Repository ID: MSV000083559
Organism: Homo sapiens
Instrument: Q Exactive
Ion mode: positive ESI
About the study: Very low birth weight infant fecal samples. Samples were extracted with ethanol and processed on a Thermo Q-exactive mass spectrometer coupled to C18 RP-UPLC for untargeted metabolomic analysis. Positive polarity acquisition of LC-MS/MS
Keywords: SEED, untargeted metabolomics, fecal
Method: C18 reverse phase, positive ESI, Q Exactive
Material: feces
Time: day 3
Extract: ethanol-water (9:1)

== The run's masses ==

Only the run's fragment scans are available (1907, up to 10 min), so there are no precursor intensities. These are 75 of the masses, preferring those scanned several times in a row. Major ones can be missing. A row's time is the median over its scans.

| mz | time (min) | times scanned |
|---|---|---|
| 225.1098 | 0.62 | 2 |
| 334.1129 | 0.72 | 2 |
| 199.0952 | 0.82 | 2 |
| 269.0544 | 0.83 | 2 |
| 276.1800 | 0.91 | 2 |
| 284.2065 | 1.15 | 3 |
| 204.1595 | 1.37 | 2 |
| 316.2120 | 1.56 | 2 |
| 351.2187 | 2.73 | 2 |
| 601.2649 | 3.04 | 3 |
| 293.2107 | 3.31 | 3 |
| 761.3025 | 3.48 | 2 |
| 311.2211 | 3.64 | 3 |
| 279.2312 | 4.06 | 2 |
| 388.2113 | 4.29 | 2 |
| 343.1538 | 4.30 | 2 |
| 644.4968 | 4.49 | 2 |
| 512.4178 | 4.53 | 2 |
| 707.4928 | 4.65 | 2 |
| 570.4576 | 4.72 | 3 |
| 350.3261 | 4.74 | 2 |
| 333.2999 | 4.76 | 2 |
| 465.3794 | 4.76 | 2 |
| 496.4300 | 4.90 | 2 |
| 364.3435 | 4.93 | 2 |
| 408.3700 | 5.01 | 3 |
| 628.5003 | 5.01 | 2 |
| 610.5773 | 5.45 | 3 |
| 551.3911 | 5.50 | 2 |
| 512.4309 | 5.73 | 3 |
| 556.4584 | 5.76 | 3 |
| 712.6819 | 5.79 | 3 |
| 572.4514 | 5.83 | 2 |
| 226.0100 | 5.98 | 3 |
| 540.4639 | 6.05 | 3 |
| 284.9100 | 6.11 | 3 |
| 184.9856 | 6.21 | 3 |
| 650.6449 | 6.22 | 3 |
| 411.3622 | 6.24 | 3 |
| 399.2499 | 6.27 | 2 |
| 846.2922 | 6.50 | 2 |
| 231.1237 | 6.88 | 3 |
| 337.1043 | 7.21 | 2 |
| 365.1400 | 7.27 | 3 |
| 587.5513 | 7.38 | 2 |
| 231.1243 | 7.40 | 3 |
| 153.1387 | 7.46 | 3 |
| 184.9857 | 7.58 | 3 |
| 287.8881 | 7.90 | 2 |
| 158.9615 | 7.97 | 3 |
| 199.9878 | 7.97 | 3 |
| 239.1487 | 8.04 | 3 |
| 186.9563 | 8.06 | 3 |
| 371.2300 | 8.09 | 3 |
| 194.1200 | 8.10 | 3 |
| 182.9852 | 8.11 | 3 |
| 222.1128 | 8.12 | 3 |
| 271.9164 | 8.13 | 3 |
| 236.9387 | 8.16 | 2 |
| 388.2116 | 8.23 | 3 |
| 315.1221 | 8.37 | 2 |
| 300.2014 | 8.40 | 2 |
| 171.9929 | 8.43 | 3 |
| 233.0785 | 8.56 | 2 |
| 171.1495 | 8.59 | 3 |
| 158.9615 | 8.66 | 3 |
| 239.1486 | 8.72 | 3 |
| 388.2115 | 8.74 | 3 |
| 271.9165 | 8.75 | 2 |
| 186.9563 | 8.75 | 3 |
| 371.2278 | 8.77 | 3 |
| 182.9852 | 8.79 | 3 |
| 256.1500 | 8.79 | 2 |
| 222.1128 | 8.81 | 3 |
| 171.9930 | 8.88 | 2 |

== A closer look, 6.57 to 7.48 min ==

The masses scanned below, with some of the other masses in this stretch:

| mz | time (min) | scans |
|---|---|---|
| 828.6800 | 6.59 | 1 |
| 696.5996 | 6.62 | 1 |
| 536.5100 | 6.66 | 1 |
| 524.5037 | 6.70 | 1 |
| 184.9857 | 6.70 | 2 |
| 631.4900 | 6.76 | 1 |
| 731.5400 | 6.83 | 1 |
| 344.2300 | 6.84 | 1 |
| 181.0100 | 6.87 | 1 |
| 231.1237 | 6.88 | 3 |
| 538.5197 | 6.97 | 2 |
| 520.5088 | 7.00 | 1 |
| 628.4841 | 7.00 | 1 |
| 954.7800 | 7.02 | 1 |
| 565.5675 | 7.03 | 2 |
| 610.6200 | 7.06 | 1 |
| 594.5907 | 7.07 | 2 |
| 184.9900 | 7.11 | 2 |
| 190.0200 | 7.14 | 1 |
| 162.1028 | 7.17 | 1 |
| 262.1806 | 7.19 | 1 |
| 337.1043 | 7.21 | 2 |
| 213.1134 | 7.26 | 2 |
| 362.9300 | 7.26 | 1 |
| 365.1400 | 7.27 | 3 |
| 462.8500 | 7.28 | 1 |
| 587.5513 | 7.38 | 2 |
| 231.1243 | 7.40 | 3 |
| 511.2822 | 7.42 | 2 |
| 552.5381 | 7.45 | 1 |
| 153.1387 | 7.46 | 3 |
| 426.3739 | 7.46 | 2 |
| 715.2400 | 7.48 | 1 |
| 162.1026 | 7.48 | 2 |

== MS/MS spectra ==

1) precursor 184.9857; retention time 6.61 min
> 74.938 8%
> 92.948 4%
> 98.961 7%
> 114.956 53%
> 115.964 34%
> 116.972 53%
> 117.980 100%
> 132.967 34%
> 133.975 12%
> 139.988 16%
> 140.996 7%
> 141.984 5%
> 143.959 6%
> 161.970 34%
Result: Likely inorganic or metal-containing ion. Confidence 0.80.

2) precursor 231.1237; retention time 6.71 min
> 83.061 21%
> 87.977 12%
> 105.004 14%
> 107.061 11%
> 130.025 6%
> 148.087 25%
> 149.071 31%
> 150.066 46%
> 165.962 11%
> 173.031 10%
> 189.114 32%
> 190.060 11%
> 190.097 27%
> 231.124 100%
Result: Tentative composition C12H15N4O+. A better scan would help confirm this. Confidence 0.90.
Peak assignments:
  231.124 C12H15N4O+ precursor
  190.097 C10H12N3O+ loss of C2H3N
  189.114 C10H13N4+ loss of C2H2O
  150.066 C7H8N3O+ loss of C5H7N
  149.071 C8H9N2O+ loss of C4H6N2
  148.087 C8H10N3+ loss of C4H5NO
  107.061 C6H7N2+ loss of C6H8N2O
  83.061 C4H7N2+ loss of C8H8N2O

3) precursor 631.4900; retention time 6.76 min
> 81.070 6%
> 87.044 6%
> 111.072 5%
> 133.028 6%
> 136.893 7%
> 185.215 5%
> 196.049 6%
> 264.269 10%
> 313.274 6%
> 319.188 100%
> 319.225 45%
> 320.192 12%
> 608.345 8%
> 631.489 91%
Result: Tentative composition C37H68NaO6+.
Peak assignments:
  631.489 C37H68NaO6+ precursor
  319.188 C17H28NaO4+
  313.274 C19H37O3+
  133.028 C8H5O2+
  87.044 C4H7O2+
  81.070 C6H9+

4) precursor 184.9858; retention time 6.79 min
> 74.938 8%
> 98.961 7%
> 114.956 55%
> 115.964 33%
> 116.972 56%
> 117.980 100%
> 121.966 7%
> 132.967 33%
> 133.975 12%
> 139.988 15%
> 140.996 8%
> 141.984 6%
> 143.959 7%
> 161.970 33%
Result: Likely inorganic or metal-containing ion. Confidence 0.80.

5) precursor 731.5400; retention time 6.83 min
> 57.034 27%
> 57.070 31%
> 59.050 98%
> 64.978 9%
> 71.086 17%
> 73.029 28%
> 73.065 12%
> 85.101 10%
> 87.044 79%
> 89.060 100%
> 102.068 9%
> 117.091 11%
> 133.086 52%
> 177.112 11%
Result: Small ions: 89.060 C4H9O2+, 87.044 C4H7O2+, 85.101 C6H13+, 73.029 C3H5O2+, 71.086 C5H11+, 59.050 C3H7O+, 57.070 C4H9+, 57.034 C3H5O+. Formula: undetermined. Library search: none.

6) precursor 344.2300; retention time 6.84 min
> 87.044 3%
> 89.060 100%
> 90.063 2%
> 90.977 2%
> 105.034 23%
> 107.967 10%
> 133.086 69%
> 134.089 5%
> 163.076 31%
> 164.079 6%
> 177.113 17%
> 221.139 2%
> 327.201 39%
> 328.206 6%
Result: [M+NH4]+ of C14H30O8, probably heptaethylene glycol, OCCOCCOCCOCCOCCOCCOCCO. Confidence 0.87. Likely class: Organooxygen compounds.
Peak assignments:
  327.201 C14H31O8+ loss of NH3
  177.113 C8H17O4+ (piece *CCOCCOCCOCCO)
  163.076 C10H11O2+
  133.086 C6H13O3+ (piece *CCOCCOCCO)
  105.034 C7H5O+
  89.060 C4H9O2+ (piece *CCOCCO)
Structure candidates for C14H30O8 [M+NH4]+, most likely first:
  heptaethylene glycol, OCCOCCOCCOCCOCCOCCOCCO, p=0.87
  something else, p=0.13

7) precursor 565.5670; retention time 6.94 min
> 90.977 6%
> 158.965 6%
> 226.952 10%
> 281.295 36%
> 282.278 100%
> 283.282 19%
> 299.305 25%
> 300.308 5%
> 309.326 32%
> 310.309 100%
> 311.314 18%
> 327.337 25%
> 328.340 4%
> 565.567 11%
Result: Likely N-[2-(hexadecanoylamino)ethyl]octadecanamide, CCCCCCCCCCCCCCCCCC(=O)NCCNC(=O)CCCCCCCCCCCCCCC or a close isomer (C36H72N2O2, [M+H]+). Confidence 0.73. Likely class: Fatty Acyls.
Peak assignments:
  565.567 C36H73N2O2+ precursor
  327.337 C20H43N2O+
  310.309 C20H40NO+
  309.326 C20H41N2+
  299.305 C18H39N2O+
  282.278 C18H36NO+
  281.295 C18H37N2+

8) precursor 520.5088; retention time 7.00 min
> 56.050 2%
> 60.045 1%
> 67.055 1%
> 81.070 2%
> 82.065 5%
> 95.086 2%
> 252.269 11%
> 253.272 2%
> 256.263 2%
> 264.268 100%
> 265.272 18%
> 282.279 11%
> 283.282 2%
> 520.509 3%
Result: The ion is C34H66NO2+. Confidence 1.00. Likely class: Sphingolipids.
Peak assignments:
  520.509 C34H66NO2+ precursor
  282.279 C18H36NO+
  264.268 C18H34N+
  252.269 C17H34N+
  82.065 C5H8N+

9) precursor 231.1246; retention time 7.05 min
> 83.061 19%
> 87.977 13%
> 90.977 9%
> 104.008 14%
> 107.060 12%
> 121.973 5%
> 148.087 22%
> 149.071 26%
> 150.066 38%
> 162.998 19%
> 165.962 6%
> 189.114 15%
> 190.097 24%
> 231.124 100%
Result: Tentative composition C12H15N4O+. Confidence 0.64.
Peak assignments:
  231.124 C12H15N4O+ precursor
  190.097 C10H12N3O+ loss of C2H3N
  189.114 C10H13N4+ loss of C2H2O
  150.066 C7H8N3O+ loss of C5H7N
  149.071 C8H9N2O+ loss of C4H6N2
  148.087 C8H10N3+ loss of C4H5NO
  107.060 C6H7N2+ loss of C6H8N2O
  83.061 C4H7N2+ loss of C8H8N2O

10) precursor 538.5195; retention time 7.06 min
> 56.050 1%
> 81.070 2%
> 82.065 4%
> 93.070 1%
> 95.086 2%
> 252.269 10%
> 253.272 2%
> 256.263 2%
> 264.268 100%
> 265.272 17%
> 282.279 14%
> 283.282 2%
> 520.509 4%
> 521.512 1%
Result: Fragments are those of a ceramide. Mass fits Cer 18:1;O2/16:0, C34H67NO3, as [M+H]+. Double-bond positions are not determined.
Peak assignments:
  520.509 C34H66NO2+ loss of H2O
  282.279 C18H36NO+
  264.268 C18H34N+
  252.269 C17H34N+
  82.065 C5H8N+

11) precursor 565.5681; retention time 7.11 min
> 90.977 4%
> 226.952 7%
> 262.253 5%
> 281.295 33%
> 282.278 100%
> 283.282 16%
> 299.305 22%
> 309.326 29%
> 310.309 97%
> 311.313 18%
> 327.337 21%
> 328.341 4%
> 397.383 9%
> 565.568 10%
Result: Likely N-[2-(hexadecanoylamino)ethyl]octadecanamide, CCCCCCCCCCCCCCCCCC(=O)NCCNC(=O)CCCCCCCCCCCCCCC or a close isomer (C36H72N2O2, [M+H]+). Confidence 0.72.
Peak assignments:
  565.568 C36H73N2O2+ precursor
  327.337 C20H43N2O+
  310.309 C20H40NO+
  309.326 C20H41N2+
  299.305 C18H39N2O+
  282.278 C18H36NO+
  281.295 C18H37N2+
  262.253 C18H32N+

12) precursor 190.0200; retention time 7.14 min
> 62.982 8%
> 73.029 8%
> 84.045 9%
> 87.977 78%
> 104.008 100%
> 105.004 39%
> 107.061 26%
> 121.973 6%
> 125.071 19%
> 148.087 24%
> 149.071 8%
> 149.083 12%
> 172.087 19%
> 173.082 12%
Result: Formula: undetermined. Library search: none.

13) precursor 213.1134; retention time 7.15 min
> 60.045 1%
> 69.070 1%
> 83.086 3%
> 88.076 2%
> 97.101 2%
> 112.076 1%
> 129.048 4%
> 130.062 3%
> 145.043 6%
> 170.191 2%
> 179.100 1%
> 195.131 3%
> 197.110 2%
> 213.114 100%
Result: Tentative composition C12H13N4+. This ion alone may not settle the call.

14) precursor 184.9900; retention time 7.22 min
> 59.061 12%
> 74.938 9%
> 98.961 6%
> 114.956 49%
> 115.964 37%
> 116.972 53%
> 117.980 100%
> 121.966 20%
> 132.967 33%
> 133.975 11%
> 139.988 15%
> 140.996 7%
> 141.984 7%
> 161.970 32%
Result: Likely inorganic or metal-containing ion. Confidence 0.80.

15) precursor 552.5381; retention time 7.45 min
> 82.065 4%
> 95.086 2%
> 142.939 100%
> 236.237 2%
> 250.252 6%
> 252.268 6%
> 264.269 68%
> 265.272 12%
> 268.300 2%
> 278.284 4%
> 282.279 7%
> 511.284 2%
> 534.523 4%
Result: Fragments are those of a ceramide. Mass fits Cer 18:1;O2/17:0, C35H69NO3, as [M+H]+.
Peak assignments:
  282.279 C18H36NO+
  278.284 C19H36N+
  264.269 C18H34N+
  252.268 C17H34N+
  250.252 C17H32N+

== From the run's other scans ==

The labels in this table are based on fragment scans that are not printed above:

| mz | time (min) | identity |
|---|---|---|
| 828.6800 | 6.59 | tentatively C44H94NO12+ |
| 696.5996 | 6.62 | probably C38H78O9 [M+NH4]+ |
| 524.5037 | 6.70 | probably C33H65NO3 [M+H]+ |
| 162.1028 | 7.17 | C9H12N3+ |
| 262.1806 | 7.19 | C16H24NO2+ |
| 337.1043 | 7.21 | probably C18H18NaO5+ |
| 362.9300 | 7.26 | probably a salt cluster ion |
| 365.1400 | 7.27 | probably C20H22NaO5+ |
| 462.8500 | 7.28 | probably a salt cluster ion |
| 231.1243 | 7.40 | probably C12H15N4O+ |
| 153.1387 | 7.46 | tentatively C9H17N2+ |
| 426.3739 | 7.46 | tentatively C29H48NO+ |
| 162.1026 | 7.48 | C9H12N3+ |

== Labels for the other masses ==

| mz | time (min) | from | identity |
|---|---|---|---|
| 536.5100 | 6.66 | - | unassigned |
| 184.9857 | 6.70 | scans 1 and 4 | probably an inorganic or metal-containing ion |
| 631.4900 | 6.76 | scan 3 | tentatively C37H68NaO6+ |
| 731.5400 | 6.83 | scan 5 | unassigned |
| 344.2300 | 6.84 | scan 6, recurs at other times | likely heptaethylene glycol, C14H30O8 [M+NH4]+, usually a lab contaminant (perhaps background, or a peak's tail) |
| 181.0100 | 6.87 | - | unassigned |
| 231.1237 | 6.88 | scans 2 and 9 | tentatively C12H15N4O+ |
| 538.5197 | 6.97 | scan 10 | Cer 18:1;O2/16:0, C34H67NO3 [M+H]+ |
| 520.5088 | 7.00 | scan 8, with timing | probably [M+H-H2O]+ of the molecule that gives 538.5197 (Cer 18:1;O2/16:0) |
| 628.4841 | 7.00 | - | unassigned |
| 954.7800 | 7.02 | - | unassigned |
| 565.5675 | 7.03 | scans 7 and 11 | likely N-[2-(hexadecanoylamino)ethyl]octadecanamide or an isomer, C36H72N2O2 [M+H]+, usually a lab contaminant |
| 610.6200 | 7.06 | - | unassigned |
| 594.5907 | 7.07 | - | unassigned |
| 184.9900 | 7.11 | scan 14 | probably an inorganic or metal-containing ion |
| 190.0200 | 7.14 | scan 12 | unassigned |
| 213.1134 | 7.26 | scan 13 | tentatively C12H13N4+ |
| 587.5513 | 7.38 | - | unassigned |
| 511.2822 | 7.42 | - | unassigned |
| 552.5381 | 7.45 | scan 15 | Cer 18:1;O2/17:0, C35H69NO3 [M+H]+ |
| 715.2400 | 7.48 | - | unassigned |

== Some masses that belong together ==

- At 6.97 min, 2 masses probably come from one molecule, Cer 18:1;O2/16:0 (C34H67NO3): 538.5197 [M+H]+ and 520.5088 [M+H-H2O]+.